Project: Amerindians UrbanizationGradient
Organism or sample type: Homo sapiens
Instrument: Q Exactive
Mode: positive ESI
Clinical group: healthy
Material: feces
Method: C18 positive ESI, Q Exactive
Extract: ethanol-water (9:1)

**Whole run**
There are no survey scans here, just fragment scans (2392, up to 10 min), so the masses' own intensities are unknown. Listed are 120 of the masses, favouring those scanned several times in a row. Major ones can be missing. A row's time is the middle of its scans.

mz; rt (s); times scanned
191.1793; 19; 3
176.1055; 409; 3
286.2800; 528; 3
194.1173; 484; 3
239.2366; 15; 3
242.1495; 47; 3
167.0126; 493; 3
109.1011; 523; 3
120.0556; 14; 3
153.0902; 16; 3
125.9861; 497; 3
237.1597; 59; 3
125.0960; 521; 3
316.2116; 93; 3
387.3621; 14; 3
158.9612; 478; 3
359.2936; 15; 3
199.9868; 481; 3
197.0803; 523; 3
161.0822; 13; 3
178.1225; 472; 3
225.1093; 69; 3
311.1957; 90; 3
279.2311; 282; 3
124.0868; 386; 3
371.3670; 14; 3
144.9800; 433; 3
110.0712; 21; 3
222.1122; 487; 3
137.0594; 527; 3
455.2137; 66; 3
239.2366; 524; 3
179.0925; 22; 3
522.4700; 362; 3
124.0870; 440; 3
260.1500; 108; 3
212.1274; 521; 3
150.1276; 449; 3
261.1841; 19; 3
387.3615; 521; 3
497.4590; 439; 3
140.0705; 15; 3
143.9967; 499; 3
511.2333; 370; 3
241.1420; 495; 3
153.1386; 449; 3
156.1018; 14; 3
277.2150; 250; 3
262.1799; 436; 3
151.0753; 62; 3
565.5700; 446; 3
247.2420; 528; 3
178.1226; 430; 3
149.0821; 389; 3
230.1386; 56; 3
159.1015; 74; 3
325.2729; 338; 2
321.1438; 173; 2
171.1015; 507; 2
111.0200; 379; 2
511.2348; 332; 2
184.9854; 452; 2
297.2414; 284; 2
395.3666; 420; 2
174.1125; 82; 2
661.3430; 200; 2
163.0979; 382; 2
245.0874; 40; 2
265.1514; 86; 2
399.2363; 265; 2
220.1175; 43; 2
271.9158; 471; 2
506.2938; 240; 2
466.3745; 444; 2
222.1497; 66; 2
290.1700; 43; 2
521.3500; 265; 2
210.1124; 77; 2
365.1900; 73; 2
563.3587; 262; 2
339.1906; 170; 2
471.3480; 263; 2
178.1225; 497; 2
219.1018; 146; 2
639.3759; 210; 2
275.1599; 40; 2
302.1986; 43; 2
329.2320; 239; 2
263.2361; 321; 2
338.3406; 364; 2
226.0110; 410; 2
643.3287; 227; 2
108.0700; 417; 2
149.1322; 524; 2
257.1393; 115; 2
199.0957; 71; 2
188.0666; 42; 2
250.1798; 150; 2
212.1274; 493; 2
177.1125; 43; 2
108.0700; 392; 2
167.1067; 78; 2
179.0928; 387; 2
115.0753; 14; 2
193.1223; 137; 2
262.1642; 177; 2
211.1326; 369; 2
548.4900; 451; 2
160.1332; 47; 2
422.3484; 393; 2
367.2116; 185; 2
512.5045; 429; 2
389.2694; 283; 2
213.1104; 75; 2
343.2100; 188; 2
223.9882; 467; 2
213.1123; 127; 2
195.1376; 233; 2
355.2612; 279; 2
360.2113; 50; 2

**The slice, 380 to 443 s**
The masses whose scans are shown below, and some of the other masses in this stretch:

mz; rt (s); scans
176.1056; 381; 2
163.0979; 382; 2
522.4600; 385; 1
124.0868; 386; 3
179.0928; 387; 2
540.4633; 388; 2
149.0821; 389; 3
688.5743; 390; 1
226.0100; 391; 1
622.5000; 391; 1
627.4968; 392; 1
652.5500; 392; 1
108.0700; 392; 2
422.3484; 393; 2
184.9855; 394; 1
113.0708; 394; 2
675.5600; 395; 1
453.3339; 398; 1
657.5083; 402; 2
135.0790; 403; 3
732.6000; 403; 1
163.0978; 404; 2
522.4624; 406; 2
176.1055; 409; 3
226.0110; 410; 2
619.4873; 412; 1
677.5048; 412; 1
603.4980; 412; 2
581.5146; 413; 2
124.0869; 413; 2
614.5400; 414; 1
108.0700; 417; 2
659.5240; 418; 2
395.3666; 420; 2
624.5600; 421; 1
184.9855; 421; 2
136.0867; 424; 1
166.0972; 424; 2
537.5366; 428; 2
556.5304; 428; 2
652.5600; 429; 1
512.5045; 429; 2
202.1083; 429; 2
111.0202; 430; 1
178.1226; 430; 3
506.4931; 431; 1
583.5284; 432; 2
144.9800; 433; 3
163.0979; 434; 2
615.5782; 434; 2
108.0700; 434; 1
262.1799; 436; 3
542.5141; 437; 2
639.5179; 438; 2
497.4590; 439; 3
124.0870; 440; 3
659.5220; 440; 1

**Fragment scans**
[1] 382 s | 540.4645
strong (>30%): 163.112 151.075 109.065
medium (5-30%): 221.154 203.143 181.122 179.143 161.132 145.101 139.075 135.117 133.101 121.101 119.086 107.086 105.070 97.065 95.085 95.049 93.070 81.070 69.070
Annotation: Small ions: 145.101 C11H13+, 119.086 C9H11+, 95.085 C7H11+, 81.070 C6H9+, 69.070 C5H9+. Ranked ion formulas (unconfirmed): C32H62NO5+, score 0.39.

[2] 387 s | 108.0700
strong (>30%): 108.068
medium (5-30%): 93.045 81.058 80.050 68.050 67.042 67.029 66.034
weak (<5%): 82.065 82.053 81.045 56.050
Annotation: Small ions: 81.045 C4H5N2+, 80.050 C5H6N+, 68.050 C4H6N+, 67.029 C3H3N2+, 66.034 C4H4N+.

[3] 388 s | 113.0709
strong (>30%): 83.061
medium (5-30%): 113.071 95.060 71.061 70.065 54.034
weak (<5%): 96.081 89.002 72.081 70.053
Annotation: Neutral losses: CH2O to 83.061, C2H2O to 71.061. Assigned product ions: 83.061 C4H7N2+, 71.061 C3H7N2+, 54.034 C3H4N+. Ion C5H9N2O+, likely [M+H]+ of C5H8N2O; structure open.

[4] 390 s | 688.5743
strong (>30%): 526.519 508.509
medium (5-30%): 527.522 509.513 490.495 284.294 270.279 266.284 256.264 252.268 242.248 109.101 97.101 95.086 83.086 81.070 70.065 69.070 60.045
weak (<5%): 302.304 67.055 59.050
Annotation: Neutral losses: C6H10O5 to 526.519, C6H12O6 to 508.509. Fragments: 526.519 C33H68NO3+, 508.509 C33H66NO2+, 284.294 C18H38NO+, 242.248 C15H32NO+. A weak lead: HexCer 33:0;O2, C39H77NO8, [M+H]+.

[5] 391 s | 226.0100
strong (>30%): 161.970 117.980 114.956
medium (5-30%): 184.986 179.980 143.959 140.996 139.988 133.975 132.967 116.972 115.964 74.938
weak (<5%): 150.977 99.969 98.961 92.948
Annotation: Reads as inorganic or metal-containing ion.

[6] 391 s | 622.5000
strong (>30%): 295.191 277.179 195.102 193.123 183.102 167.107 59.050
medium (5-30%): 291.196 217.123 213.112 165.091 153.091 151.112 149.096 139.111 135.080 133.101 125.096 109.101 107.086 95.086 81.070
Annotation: Small ions: 133.101 C10H13+, 107.086 C8H11+, 95.086 C7H11+, 81.070 C6H9+, 59.050 C3H7O+. Ranked ion formulas (unconfirmed): C37H68NO6+, score 0.24.

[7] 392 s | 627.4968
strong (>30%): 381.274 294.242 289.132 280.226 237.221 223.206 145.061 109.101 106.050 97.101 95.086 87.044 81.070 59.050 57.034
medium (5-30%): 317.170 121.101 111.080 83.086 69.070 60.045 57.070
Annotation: Best ion formula, uncertain: C35H67N2O7+. This scan alone may not settle the call.

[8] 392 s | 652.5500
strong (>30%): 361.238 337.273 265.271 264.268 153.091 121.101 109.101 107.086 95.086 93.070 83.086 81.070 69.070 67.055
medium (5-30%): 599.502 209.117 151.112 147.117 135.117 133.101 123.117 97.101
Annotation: The ion is C39H74NO6+. Class: Glycerolipids.

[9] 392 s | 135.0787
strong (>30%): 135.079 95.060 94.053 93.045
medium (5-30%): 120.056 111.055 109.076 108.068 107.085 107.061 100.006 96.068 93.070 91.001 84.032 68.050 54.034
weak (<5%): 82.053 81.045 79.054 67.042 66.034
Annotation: Neutral losses: HCN to 108.068. Small ions: 107.085 C8H11+, 95.060 C5H7N2+, 93.070 C7H9+, 68.050 C4H6N+, 66.034 C4H4N+.

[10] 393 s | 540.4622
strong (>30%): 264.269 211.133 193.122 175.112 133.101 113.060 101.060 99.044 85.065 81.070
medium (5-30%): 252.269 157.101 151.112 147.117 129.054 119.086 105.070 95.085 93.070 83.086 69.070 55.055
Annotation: Peaks explained: 264.269 C18H34N+, 211.133 C12H19O3+, 193.122 C12H17O2+, 175.112 C12H15O+, 133.101 C10H13+, 99.044 C5H7O2+. Best ion formula, uncertain: C32H62NO5+.

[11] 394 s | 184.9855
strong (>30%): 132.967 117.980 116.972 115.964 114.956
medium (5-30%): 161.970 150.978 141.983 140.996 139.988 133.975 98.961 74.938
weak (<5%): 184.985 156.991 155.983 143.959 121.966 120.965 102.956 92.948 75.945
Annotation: Reads as inorganic or metal-containing ion.

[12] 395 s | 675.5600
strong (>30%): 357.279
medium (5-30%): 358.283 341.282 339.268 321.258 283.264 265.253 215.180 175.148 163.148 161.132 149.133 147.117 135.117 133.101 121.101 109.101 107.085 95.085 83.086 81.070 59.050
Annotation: Fragment formulas: 357.279 C24H37O2+, 95.085 C7H11+. Best ion formula, uncertain: C42H75O6+.

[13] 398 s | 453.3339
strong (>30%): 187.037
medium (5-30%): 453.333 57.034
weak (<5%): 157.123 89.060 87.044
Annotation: Best ion formula, uncertain: C28H46NaO3+. Another ion of the same compound would help confirm this.

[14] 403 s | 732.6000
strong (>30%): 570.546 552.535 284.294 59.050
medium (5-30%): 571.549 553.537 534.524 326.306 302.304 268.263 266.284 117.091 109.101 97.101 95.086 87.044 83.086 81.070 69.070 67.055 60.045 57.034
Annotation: Fragment formulas: 570.546 C35H72NO4+, 552.535 C35H70NO3+, 284.294 C18H38NO+, 266.284 C18H36N+, 60.045 C2H6NO+, 59.050 C3H7O+. [M+H]+ of HexCer 35:0;O3, C41H81NO9.

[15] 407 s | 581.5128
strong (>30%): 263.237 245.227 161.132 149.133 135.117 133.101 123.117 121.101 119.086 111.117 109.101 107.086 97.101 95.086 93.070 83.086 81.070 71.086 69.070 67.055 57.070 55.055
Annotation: Peaks explained: 263.237 C18H31O+, 97.101 C7H13+, 83.086 C6H11+, 69.070 C5H9+. Best ion formula, uncertain: C36H69O5+.

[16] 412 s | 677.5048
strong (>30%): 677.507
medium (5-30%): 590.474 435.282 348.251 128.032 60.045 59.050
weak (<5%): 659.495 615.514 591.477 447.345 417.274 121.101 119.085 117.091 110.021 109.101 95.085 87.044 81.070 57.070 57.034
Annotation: Assigned product ions: 435.282 C22H40N2NaO5+, 59.050 C3H7O+. Ion C37H70N2NaO7+, likely [M+Na]+ of C37H70N2O7; structure open. Class: Carboxylic acids and derivatives.
Candidates for C37H70N2O7 [M+Na]+, with the chance of each:
CC(C)CCCCCCCCCCCC(=O)OC(CCCCCCCCCCCC(C)C)CC(=O)NCC(=O)NC(CO)C(=O)O: 0.44
NAGlySer 15:0/17:0, CCCCCCCCCCCCCCC(=O)OC(CCCCCCCC)CCCCCCCC(=O)NCC(=O)NC(CO)C(=O)O: 0.16
CCCC(C)CCCCCCCCCC(CC(=O)NCC(=O)NC(CO)C(=O)O)OC(=O)CCCCCCCCCCCC(C)C: 0.05
not listed: 0.35

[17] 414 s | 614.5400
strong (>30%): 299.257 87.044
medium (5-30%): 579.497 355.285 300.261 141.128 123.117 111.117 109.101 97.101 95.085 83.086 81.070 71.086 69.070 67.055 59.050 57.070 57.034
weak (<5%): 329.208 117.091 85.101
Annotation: Small ions: 95.085 C7H11+, 87.044 C4H7O2+, 81.070 C6H9+, 59.050 C3H7O+, 57.070 C4H9+.

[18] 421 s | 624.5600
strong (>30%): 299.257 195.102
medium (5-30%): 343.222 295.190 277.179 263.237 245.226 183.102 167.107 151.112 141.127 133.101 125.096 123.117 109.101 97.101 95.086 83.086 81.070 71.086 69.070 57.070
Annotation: Small ions: 133.101 C10H13+, 97.101 C7H13+, 83.086 C6H11+, 81.070 C6H9+, 71.086 C5H11+. Ranked ion formulas (unconfirmed): C38H74NO5+, score 0.35.

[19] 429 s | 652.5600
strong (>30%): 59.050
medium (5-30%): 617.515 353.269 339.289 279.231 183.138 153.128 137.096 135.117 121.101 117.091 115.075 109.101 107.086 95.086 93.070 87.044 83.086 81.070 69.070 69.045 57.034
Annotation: Small ions: 95.086 C7H11+, 87.044 C4H7O2+, 81.070 C6H9+, 59.050 C3H7O+, 57.034 C3H5O+. Ranked ion formulas (unconfirmed): C38H74N3O5+, score 0.12.

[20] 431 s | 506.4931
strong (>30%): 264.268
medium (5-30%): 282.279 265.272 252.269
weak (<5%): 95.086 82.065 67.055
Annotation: Fragments: 282.279 C18H36NO+, 264.268 C18H34N+, 252.269 C17H34N+. The fragments point to ceramide: Cer 18:1;O2/15:0, C33H65NO3, [M+H-H2O]+.

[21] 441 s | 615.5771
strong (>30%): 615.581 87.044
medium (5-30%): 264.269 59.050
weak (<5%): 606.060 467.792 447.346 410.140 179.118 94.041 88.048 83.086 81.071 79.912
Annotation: Reads as inorganic or metal-containing ion. This scan alone may not settle the call.

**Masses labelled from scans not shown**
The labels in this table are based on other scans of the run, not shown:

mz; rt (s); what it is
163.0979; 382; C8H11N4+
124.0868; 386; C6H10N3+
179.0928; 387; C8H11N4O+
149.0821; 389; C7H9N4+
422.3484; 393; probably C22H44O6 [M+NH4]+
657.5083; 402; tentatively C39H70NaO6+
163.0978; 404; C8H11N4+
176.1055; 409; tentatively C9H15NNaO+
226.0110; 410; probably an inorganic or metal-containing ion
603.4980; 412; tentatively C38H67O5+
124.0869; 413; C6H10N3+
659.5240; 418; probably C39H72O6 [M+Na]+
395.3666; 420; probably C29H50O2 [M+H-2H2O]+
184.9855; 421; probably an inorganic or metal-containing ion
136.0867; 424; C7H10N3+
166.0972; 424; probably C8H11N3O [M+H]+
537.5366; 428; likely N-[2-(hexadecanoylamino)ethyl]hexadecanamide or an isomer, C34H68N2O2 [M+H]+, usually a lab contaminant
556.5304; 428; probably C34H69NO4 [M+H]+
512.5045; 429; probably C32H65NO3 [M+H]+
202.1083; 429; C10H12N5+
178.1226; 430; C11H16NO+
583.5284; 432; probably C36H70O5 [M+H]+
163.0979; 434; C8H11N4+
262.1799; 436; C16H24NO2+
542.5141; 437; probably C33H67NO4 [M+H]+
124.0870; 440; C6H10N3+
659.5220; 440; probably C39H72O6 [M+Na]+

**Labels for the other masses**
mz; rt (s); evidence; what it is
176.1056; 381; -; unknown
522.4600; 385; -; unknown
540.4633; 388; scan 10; tentatively C32H62NO5+
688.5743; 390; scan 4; tentatively HexCer 33:0;O2, C39H77NO8 [M+H]+
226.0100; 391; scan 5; probably an inorganic or metal-containing ion
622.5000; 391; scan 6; unknown
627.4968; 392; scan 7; tentatively C35H67N2O7+
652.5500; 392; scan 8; C39H74NO6+
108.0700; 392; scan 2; unknown
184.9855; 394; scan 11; probably an inorganic or metal-containing ion
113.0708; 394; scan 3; probably C5H8N2O [M+H]+
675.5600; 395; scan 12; tentatively C42H75O6+
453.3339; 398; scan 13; tentatively C28H46NaO3+
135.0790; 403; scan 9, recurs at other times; unknown (perhaps background, or a peak's tail)
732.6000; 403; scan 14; HexCer 35:0;O3, C41H81NO9 [M+H]+
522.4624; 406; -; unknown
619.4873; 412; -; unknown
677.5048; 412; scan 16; probably C37H70N2O7 [M+Na]+
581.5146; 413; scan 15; tentatively C36H69O5+
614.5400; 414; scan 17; unknown
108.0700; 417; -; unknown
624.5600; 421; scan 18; unknown
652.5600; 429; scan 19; unknown
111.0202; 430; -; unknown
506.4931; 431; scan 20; Cer 18:1;O2/15:0, C33H65NO3 [M+H-H2O]+
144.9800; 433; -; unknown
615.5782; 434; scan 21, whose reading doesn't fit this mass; unknown
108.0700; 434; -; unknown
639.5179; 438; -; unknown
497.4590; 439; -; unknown